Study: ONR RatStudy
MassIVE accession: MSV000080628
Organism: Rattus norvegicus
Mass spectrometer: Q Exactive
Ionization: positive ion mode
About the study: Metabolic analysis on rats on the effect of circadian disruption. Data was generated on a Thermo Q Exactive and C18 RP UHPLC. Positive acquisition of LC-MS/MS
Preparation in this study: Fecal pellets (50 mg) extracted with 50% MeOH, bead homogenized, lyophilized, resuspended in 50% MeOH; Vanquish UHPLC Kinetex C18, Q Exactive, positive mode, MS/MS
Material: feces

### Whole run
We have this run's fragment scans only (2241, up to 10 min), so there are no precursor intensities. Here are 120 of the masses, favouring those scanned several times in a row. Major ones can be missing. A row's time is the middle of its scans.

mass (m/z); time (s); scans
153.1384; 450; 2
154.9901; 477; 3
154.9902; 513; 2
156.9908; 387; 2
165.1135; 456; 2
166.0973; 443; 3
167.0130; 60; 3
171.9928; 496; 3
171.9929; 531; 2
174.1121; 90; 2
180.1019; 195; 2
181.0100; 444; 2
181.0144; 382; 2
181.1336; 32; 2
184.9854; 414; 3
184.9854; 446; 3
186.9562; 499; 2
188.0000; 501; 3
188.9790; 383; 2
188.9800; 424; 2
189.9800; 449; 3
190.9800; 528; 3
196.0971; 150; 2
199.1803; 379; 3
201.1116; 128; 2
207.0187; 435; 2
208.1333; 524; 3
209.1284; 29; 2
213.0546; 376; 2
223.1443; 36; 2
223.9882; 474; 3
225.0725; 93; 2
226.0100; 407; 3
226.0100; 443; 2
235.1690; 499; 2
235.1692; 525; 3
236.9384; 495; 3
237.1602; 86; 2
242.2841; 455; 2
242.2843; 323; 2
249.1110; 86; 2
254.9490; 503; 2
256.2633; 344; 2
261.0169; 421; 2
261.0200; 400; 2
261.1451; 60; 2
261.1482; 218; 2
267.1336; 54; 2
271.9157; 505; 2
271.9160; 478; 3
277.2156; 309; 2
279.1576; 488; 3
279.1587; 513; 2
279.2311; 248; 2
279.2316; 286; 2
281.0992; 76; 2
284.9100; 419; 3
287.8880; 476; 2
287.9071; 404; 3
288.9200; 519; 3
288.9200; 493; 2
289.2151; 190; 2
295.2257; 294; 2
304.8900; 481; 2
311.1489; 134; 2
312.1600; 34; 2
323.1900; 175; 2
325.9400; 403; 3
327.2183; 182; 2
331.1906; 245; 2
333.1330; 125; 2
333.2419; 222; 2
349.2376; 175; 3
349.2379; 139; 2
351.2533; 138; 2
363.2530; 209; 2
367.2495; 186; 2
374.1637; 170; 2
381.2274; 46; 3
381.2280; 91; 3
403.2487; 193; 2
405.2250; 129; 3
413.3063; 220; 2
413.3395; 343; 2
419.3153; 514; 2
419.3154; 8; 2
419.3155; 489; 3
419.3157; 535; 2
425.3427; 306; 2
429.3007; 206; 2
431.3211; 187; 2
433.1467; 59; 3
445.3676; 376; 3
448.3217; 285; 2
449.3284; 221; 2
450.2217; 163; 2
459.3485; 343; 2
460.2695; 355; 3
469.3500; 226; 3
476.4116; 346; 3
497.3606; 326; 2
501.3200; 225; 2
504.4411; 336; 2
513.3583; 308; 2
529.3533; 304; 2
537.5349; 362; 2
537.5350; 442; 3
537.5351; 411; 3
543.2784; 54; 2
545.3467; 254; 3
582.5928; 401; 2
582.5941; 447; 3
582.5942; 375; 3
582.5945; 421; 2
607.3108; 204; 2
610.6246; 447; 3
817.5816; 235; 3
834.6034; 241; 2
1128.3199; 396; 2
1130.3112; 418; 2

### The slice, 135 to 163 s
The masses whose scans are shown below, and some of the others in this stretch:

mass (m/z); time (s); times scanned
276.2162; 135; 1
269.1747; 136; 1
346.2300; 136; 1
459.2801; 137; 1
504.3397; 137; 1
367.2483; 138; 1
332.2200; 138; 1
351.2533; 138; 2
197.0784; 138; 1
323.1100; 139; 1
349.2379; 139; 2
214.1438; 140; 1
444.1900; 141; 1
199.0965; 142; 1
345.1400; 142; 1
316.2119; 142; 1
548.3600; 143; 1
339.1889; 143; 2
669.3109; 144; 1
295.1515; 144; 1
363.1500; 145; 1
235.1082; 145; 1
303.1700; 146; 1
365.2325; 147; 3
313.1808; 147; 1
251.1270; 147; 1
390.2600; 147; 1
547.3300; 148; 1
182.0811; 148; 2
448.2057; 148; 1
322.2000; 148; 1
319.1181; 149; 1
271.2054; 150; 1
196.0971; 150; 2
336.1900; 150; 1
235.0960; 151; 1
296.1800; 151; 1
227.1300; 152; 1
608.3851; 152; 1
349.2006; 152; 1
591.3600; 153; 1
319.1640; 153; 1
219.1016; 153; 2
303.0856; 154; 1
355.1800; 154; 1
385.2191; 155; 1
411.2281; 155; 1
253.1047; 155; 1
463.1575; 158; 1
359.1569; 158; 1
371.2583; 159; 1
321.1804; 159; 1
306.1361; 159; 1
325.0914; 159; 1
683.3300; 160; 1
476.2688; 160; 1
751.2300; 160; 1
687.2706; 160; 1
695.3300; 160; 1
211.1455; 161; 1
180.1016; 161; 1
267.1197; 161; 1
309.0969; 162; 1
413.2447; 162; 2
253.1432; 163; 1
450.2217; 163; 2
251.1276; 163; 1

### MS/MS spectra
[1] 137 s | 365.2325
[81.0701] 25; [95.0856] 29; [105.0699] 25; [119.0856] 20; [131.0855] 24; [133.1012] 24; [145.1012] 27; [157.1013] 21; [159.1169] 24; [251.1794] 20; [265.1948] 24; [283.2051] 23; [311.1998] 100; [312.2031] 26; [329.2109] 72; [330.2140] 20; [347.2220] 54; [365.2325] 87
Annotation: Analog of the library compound (CC(CCC(=O)O)C1CCC2C3C(=O)C(O)C4CC(O)CCC4(C)C3CCC12C); mass difference -42.0470, -C3H6. 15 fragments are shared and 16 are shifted. That gives C21H32O5 ([M+H]+). The scaffold is a hypothesis.
Fragment ions: 81.0701 = C6H9+; 95.0856 = C7H11+; 105.0699 = C8H9+; 119.0856 = C9H11+; 131.0855 = C10H11+; 133.1012 = C10H13+; 145.1012 = C11H13+; 157.1013 = C12H13+; 159.1169 = C12H15+; 251.1794 = C19H23+; 265.1948 = C20H25+; 311.1998 = C21H27O2+; 329.2109 = C21H29O3+; 347.2220 = C21H31O4+; 365.2325 = precursor

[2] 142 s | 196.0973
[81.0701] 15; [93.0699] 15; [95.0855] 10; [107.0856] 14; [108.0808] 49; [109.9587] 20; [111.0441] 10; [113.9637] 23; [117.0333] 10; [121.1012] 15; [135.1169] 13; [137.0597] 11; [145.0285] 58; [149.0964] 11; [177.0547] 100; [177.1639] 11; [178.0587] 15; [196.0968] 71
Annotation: Composition C10H14NO3+; not identified further. A better scan would help confirm this.

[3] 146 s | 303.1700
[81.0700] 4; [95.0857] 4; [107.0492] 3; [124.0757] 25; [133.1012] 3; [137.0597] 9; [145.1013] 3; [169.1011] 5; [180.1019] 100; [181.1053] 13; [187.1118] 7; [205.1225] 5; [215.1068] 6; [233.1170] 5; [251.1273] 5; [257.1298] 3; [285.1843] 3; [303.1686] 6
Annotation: Tentative composition C17H23N2O3+. (p = 0.53).
Fragment ions: 81.0700 = C6H9+; 124.0757 = C7H10NO+; 137.0597 = C8H9O2+; 169.1011 = C13H13+; 180.1019 = C10H14NO2+; 187.1118 = C13H15O+; 205.1225 = C13H17O2+; 215.1068 = C14H15O2+; 233.1170 = C14H17O3+; 303.1686 = precursor

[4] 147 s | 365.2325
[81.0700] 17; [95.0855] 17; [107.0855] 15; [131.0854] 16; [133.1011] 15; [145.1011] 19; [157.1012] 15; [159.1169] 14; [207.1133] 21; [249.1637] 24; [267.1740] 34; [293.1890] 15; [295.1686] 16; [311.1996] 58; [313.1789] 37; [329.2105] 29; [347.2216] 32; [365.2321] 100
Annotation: Mass differences fit H2O to 347.2216, 2 H2O to 329.2105. Small ions: 159.1169 C12H15+, 157.1012 C12H13+, 145.1011 C11H13+, 133.1011 C10H13+, 131.0854 C10H11+, 107.0855 C8H11+, 95.0855 C7H11+, 81.0700 C6H9+.

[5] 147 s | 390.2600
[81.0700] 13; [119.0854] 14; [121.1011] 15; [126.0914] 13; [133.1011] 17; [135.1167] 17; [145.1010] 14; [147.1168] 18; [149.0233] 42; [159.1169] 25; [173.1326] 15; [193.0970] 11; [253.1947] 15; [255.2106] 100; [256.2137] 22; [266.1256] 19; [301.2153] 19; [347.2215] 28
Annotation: Small ions: 173.1326 C13H17+, 159.1169 C12H15+, 147.1168 C11H15+, 145.1010 C11H13+, 135.1167 C10H15+, 133.1011 C10H13+, 119.0854 C9H11+, 81.0700 C6H9+.

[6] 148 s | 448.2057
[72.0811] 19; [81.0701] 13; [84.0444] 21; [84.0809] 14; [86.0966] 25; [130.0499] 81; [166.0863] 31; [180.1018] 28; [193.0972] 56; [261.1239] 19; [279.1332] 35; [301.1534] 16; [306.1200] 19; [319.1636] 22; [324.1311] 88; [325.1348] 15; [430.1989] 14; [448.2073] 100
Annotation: Tentative formulas, best first: C22H30N3O7+, score 0.17; C23H28F2N3O4+, score 0.14; C20H31N3NaO7+, score 0.09. Mass differences fit C5H7NO3 to 319.1636. Small ions: 130.0499 C5H8NO3+, 86.0966 C5H12N+, 84.0809 C5H10N+, 84.0444 C4H6NO+, 81.0701 C6H9+, 72.0811 C4H10N+. Often a marker: 86.0966 (leucine or isoleucine immonium), 84.0809 (lysine or pipecolate immonium), 84.0444 (glutamate or glutamine fragment); isomers are possible.

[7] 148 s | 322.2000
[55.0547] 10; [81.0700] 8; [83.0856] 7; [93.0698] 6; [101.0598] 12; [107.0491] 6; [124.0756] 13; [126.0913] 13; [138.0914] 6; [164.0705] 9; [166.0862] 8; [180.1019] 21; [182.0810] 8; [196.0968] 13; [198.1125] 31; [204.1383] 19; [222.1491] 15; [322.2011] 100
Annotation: Tentative composition C18H28NO4+. (p = 0.79).
Fragment ions: 55.0547 = C4H7+; 81.0700 = C6H9+; 83.0856 = C6H11+; 93.0698 = C7H9+; 101.0598 = C5H9O2+; 107.0491 = C7H7O+; 124.0756 = C7H10NO+; 126.0913 = C7H12NO+; 138.0914 = C8H12NO+; 164.0705 = C9H10NO2+; 166.0862 = C9H12NO2+; 180.1019 = C10H14NO2+; 182.0810 = C9H12NO3+; 196.0968 = C10H14NO3+; 198.1125 = C10H16NO3+; 204.1383 = C13H18NO+; 222.1491 = C13H20NO2+; 322.2011 = precursor

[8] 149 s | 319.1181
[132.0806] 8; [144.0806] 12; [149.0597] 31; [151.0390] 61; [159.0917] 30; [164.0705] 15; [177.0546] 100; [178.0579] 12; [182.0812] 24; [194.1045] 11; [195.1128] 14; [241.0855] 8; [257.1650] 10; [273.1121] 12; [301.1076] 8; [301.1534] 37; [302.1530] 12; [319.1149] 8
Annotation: Likely formula C17H18O6 ([M+H]+, ion C17H19O6+). (p = 0.82).
Possible structures for C17H18O6 [M+H]+ (probability): Erone, COc1cc(C(=O)C(CO)Oc2ccccc2OC)ccc1O (0.24); COc1cc(C(=O)C(CO)c2ccc(O)c(OC)c2)ccc1O (0.19); COc1ccc(C(=O)C(O)Cc2ccc(O)c(OC)c2)c(O)c1 (0.09); other (0.48)
Fragment ions: 149.0597 = C9H9O2+; 151.0390 = C8H7O3+; 177.0546 = C10H9O3+; 241.0855 = C15H13O3+; 273.1121 = C16H17O4+; 301.1076 = C17H17O5+; 319.1149 = precursor

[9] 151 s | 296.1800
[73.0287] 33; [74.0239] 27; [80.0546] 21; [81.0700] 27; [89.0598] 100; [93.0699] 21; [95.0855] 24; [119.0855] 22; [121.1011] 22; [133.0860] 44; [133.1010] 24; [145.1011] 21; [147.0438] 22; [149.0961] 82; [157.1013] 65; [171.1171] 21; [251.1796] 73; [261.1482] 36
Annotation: Small ions: 145.1011 C11H13+, 133.1010 C10H13+, 119.0855 C9H11+, 95.0855 C7H11+, 93.0699 C7H9+, 89.0598 C4H9O2+, 81.0700 C6H9+, 74.0239 C2H4NO2+, 73.0287 C3H5O2+. Often a marker: 89.0598 (polyethylene glycol unit); isomers are possible.

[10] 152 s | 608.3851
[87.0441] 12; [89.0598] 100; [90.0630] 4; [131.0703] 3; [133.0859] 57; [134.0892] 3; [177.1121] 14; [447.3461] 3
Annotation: C26H54O14, [M+NH4]+: HO-PEG13-OH or an isomer (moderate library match). O(CCOCCO)CCOCCOCCOCCOCCOCCOCCOCCOCCOCCOCCO.
Fragment ions: 87.0441 = C4H7O2+; 89.0598 = C4H9O2+; 133.0859 = C6H13O3+; 177.1121 = C8H17O4+

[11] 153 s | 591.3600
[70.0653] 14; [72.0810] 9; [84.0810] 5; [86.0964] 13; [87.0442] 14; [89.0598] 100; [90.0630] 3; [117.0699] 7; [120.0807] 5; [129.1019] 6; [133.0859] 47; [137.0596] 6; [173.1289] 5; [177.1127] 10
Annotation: Elutes with scan 10, and the two masses fit one molecule, C26H54O14, as [M+NH4]+ there and [M+H]+ here. Going by this scan only: Small ions: 117.0699 C9H9+, 89.0598 C4H9O2+, 87.0442 C4H7O2+, 86.0964 C5H12N+, 84.0810 C5H10N+, 72.0810 C4H10N+, 70.0653 C4H8N+. Often a marker: 89.0598 (polyethylene glycol unit); isomers are possible.

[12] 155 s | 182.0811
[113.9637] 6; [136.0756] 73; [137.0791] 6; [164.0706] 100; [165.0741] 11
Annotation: Composition C9H12NO3+; not identified further. (p = 0.99).
Fragment ions: 136.0756 = C8H10NO+; 164.0706 = C9H10NO2+

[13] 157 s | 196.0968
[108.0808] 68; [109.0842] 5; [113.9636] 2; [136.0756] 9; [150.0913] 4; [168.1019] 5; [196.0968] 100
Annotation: Likely formula C10H13NO3 ([M+H]+, ion C10H14NO3+). (p = 0.91).
Possible structures for C10H13NO3 [M+H]+ (probability): 3-(5-formyl-2,4-dimethyl-1H-pyrrol-3-yl)propanoic acid, Cc1[nH]c(C=O)c(C)c1CCC(=O)O (0.47); 3-(2-formyl-4,5-dimethyl-1H-pyrrol-3-yl)propanoic acid, Cc1[nH]c(C=O)c(CCC(=O)O)c1C (0.04); 3-(4-ethyl-5-formyl-1H-pyrrol-3-yl)propanoic acid, CCc1c(CCC(=O)O)c[nH]c1C=O (0.03); 3-(3-formyl-2,4-dimethylpyrrol-1-yl)propanoic acid, Cc1cn(CCC(=O)O)c(C)c1C=O (0.03); other (0.43)
Fragment ions: 108.0808 = C7H10N+; 136.0756 = C8H10NO+; 150.0913 = C9H12NO+; 168.1019 = C9H14NO2+; 196.0968 = precursor

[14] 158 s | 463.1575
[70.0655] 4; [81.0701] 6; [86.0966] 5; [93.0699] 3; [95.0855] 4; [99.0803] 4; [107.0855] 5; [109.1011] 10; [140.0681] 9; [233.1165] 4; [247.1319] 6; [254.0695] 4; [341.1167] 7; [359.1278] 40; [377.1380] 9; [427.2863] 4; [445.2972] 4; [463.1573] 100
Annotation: Small ions: 109.1011 C8H13+, 107.0855 C8H11+, 95.0855 C7H11+, 93.0699 C7H9+, 86.0966 C5H12N+, 81.0701 C6H9+, 70.0655 C4H8N+.

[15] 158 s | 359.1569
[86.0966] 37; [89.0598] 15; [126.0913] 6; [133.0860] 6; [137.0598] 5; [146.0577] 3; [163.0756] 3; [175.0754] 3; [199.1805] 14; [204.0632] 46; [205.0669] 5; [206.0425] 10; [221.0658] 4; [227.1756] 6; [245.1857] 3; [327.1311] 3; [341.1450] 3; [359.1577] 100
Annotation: Tentative composition C17H24N2NaO5+. (p = 0.66).
Fragment ions: 86.0966 = C5H12N+; 126.0913 = C7H12NO+; 137.0598 = C8H9O2+; 146.0577 = C7H9NNaO+; 163.0756 = C10H11O2+; 175.0754 = C11H11O2+; 204.0632 = C9H11NNaO3+; 206.0425 = C8H9NNaO4+; 327.1311 = C16H20N2NaO4+; 359.1577 = precursor

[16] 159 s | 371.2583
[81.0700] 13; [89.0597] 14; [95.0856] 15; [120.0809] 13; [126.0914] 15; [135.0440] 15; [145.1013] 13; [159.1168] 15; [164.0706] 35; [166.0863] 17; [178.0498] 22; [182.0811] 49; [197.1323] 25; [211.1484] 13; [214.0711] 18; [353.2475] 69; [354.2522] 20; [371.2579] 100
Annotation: Mass differences fit H2O to 353.2475. Small ions: 159.1168 C12H15+, 145.1013 C11H13+, 120.0809 C8H10N+, 95.0856 C7H11+, 89.0597 C4H9O2+, 81.0700 C6H9+. Often a marker: 120.0809 (phenylalanine immonium), 89.0597 (polyethylene glycol unit); isomers are possible.

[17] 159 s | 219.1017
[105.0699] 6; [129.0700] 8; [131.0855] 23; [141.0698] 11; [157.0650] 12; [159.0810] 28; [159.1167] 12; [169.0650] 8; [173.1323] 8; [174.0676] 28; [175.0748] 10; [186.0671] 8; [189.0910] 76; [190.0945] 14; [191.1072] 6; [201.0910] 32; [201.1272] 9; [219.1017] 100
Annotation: Composition C13H15O3+; not identified further. (p = 1.00).
Fragment ions: 105.0699 = C8H9+; 129.0700 = C10H9+; 131.0855 = C10H11+; 141.0698 = C11H9+; 157.0650 = C11H9O+; 159.0810 = C11H11O+; 169.0650 = C12H9O+; 174.0676 = C11H10O2+•; 175.0748 = C11H11O2+; 186.0671 = C12H10O2+•; 189.0910 = C12H13O2+; 191.1072 = C12H15O2+; 201.0910 = C13H13O2+; 219.1017 = precursor

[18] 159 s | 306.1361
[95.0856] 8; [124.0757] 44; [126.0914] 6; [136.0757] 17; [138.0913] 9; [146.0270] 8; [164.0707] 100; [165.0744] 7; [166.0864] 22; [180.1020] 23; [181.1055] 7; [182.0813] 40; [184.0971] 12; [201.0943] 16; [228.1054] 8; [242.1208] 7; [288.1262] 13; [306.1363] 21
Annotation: Likely formula C13H23NO5S ([M+H]+, ion C13H24NO5S+). (p = 0.82).
Fragment ions: 95.0856 = C7H11+; 124.0757 = C7H10NO+; 126.0914 = C7H12NO+; 136.0757 = C8H10NO+; 138.0913 = C8H12NO+; 146.0270 = C5H8NO2S+; 164.0707 = C9H10NO2+; 166.0864 = C9H12NO2+; 180.1020 = C10H14NO2+; 182.0813 = C9H12NO3+; 184.0971 = C9H14NO3+; 201.0943 = C10H17O2S+; 228.1054 = C11H18NO2S+; 242.1208 = C12H20NO2S+; 288.1262 = C13H22NO4S+; 306.1363 = precursor

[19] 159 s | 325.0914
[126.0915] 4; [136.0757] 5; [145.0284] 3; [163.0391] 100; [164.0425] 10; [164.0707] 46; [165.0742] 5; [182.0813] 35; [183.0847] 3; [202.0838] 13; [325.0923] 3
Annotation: [M+H-H2O]+ of C15H18O9; probably Caffeic acid hexoside, O=C(C=Cc1ccc(O)c(O)c1)OC1OC(CO)C(O)C(O)C1O or a near isomer. (p = 0.74). Class: Cinnamic acids and derivatives.
Possible structures for C15H18O9 [M+H-H2O]+ (probability): Caffeic acid hexoside, O=C(C=Cc1ccc(O)c(O)c1)OC1OC(CO)C(O)C(O)C1O (0.18); O=C(C=Cc1ccc(O)c(O)c1)OC1C(O)OC(CO)C(O)C1O (0.04); O=CC(OC(=O)C=Cc1ccc(O)c(O)c1)C(O)C(O)C(O)CO (0.03); other (0.75)
Fragment ions: 163.0391 = C9H7O3+; 325.0923 = precursor

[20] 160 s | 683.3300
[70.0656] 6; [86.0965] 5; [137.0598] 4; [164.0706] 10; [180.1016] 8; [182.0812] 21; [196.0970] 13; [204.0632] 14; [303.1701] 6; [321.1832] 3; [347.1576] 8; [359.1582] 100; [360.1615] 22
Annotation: Small ions: 86.0965 C5H12N+, 70.0656 C4H8N+.

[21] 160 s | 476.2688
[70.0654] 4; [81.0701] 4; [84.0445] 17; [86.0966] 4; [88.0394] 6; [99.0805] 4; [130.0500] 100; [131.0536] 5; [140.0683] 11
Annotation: Small ions: 130.0500 C5H8NO3+, 88.0394 C3H6NO2+, 84.0445 C4H6NO+. Often a marker: 84.0445 (glutamate or glutamine fragment); isomers are possible.

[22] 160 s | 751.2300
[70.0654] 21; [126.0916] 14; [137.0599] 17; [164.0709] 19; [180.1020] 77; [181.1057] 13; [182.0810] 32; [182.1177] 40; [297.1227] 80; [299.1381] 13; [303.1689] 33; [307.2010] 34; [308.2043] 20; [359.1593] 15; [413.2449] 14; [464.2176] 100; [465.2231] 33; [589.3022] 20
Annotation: Small ions: 126.0916 C7H12NO+, 70.0654 C4H8N+. Often a marker: 70.0654 (proline immonium); isomers are possible.

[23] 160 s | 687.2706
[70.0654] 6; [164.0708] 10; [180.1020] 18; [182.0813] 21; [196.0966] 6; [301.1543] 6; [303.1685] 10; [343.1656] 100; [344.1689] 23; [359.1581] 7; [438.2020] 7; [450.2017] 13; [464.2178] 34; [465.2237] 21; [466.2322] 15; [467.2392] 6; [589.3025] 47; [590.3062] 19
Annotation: Small ions: 70.0654 C4H8N+.

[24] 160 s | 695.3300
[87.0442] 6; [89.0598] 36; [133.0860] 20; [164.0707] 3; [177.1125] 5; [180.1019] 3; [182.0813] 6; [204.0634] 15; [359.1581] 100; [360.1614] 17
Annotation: Small ions: 89.0598 C4H9O2+, 87.0442 C4H7O2+. Often a marker: 89.0598 (polyethylene glycol unit); isomers are possible.

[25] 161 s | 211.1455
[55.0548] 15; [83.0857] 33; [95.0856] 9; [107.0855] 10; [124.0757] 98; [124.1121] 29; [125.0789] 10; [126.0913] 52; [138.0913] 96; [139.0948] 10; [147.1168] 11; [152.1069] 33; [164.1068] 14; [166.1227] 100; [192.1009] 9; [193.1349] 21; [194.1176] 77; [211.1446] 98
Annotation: Composition C11H19N2O2+; not identified further. (p = 0.98).
Fragment ions: 55.0548 = C4H7+; 83.0857 = C6H11+; 95.0856 = C7H11+; 107.0855 = C8H11+; 124.0757 = C7H10NO+; 124.1121 = C8H14N+; 126.0913 = C7H12NO+; 138.0913 = C8H12NO+; 152.1069 = C9H14NO+; 164.1068 = C10H14NO+; 166.1227 = C10H16NO+; 194.1176 = C11H16NO2+; 211.1446 = precursor

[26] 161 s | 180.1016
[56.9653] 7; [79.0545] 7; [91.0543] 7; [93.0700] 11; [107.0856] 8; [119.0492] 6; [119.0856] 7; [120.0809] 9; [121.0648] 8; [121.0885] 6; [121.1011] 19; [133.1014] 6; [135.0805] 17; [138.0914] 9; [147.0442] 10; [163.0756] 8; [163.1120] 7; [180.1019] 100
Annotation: Likely formula C10H13NO2 ([M+H]+, ion C10H14NO2+). (p = 0.71).
Fragment ions: 79.0545 = C6H7+; 91.0543 = C7H7+; 93.0700 = C7H9+; 107.0856 = C8H11+; 119.0492 = C8H7O+; 119.0856 = C9H11+; 120.0809 = C8H10N+; 121.0648 = C8H9O+; 135.0805 = C9H11O+; 138.0914 = C8H12NO+; 163.0756 = C10H11O2+; 180.1019 = precursor

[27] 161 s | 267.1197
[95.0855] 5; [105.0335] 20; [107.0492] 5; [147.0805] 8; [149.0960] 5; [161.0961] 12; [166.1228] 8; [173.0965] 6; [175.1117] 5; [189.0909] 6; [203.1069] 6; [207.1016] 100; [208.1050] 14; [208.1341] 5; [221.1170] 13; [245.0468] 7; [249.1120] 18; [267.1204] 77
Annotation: Tentative composition C12H20NaO5+. A better scan would help confirm this. (p = 0.79).
Fragment ions: 95.0855 = C7H11+; 105.0335 = C7H5O+; 107.0492 = C7H7O+; 147.0805 = C10H11O+; 149.0960 = C10H13O+; 161.0961 = C11H13O+; 173.0965 = C12H13O+; 175.1117 = C12H15O+; 189.0909 = C12H13O2+; 207.1016 = C12H15O3+; 267.1204 = precursor

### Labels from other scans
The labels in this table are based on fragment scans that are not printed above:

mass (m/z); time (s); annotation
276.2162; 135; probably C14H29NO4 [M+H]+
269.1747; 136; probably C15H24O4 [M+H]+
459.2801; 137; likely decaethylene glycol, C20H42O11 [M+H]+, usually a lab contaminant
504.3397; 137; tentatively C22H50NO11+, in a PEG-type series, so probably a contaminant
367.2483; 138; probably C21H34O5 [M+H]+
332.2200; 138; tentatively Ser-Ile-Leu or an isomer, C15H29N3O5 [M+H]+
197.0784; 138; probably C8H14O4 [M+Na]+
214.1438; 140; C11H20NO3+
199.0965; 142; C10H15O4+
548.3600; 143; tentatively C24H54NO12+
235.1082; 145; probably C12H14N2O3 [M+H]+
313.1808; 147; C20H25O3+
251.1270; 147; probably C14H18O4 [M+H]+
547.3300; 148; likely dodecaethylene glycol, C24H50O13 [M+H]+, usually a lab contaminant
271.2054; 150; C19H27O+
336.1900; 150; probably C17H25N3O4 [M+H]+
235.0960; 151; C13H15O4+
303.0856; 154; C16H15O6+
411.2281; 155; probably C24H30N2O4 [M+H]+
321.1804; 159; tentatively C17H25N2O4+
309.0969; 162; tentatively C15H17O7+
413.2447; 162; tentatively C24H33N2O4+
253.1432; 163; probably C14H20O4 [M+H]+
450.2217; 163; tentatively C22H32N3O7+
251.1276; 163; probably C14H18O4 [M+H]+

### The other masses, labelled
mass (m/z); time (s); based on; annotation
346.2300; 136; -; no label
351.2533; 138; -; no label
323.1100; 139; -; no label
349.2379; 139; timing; probably [M+H-H2O]+ of the molecule that gives 367.2483 (C21H34O5)
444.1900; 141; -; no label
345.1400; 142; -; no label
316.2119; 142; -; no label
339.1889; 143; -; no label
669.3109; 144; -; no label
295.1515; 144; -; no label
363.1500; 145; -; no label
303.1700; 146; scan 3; tentatively C17H23N2O3+
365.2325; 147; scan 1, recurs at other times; probably C21H32O5 [M+H]+ (perhaps background, or a peak's tail)
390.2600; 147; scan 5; no label
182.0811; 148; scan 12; C9H12NO3+
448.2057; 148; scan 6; no label
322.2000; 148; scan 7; tentatively C18H28NO4+
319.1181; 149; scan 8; probably C17H18O6 [M+H]+
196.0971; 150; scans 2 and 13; probably C10H13NO3 [M+H]+
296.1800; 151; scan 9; no label
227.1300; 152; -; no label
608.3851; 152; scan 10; tentatively HO-PEG13-OH or an isomer, C26H54O14 [M+NH4]+, usually a lab contaminant
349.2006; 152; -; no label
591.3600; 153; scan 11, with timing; probably [M+H]+ of the molecule that gives 608.3851 (tentatively HO-PEG13-OH or an isomer), usually a lab contaminant
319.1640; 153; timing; probably [M+H-NH3]+ of the molecule that gives 336.1900 (C17H25N3O4)
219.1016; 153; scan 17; C13H15O3+
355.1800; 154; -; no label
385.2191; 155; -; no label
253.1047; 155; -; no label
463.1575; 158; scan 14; no label
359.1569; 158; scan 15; tentatively C17H24N2NaO5+
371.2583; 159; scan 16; no label
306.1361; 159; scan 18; probably C13H23NO5S [M+H]+
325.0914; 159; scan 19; likely Caffeic acid hexoside or an isomer, C15H18O9 [M+H-H2O]+
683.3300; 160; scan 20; no label
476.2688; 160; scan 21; no label
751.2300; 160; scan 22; no label
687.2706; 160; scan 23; no label
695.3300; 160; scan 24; no label
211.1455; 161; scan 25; C11H19N2O2+
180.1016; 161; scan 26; probably C10H13NO2 [M+H]+
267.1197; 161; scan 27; tentatively C12H20NaO5+

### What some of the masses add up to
- At 138 s, 2 masses probably come from one molecule, C21H34O5: 367.2483 [M+H]+ and 349.2379 [M+H-H2O]+.
- At 150 s, 2 masses probably come from one molecule, C17H25N3O4: 336.1900 [M+H]+ and 319.1640 [M+H-NH3]+.
- At 152 s, 2 masses probably come from one molecule, tentatively HO-PEG13-OH or an isomer (C26H54O14), usually a lab contaminant: 608.3851 [M+NH4]+ and 591.3600 [M+H]+.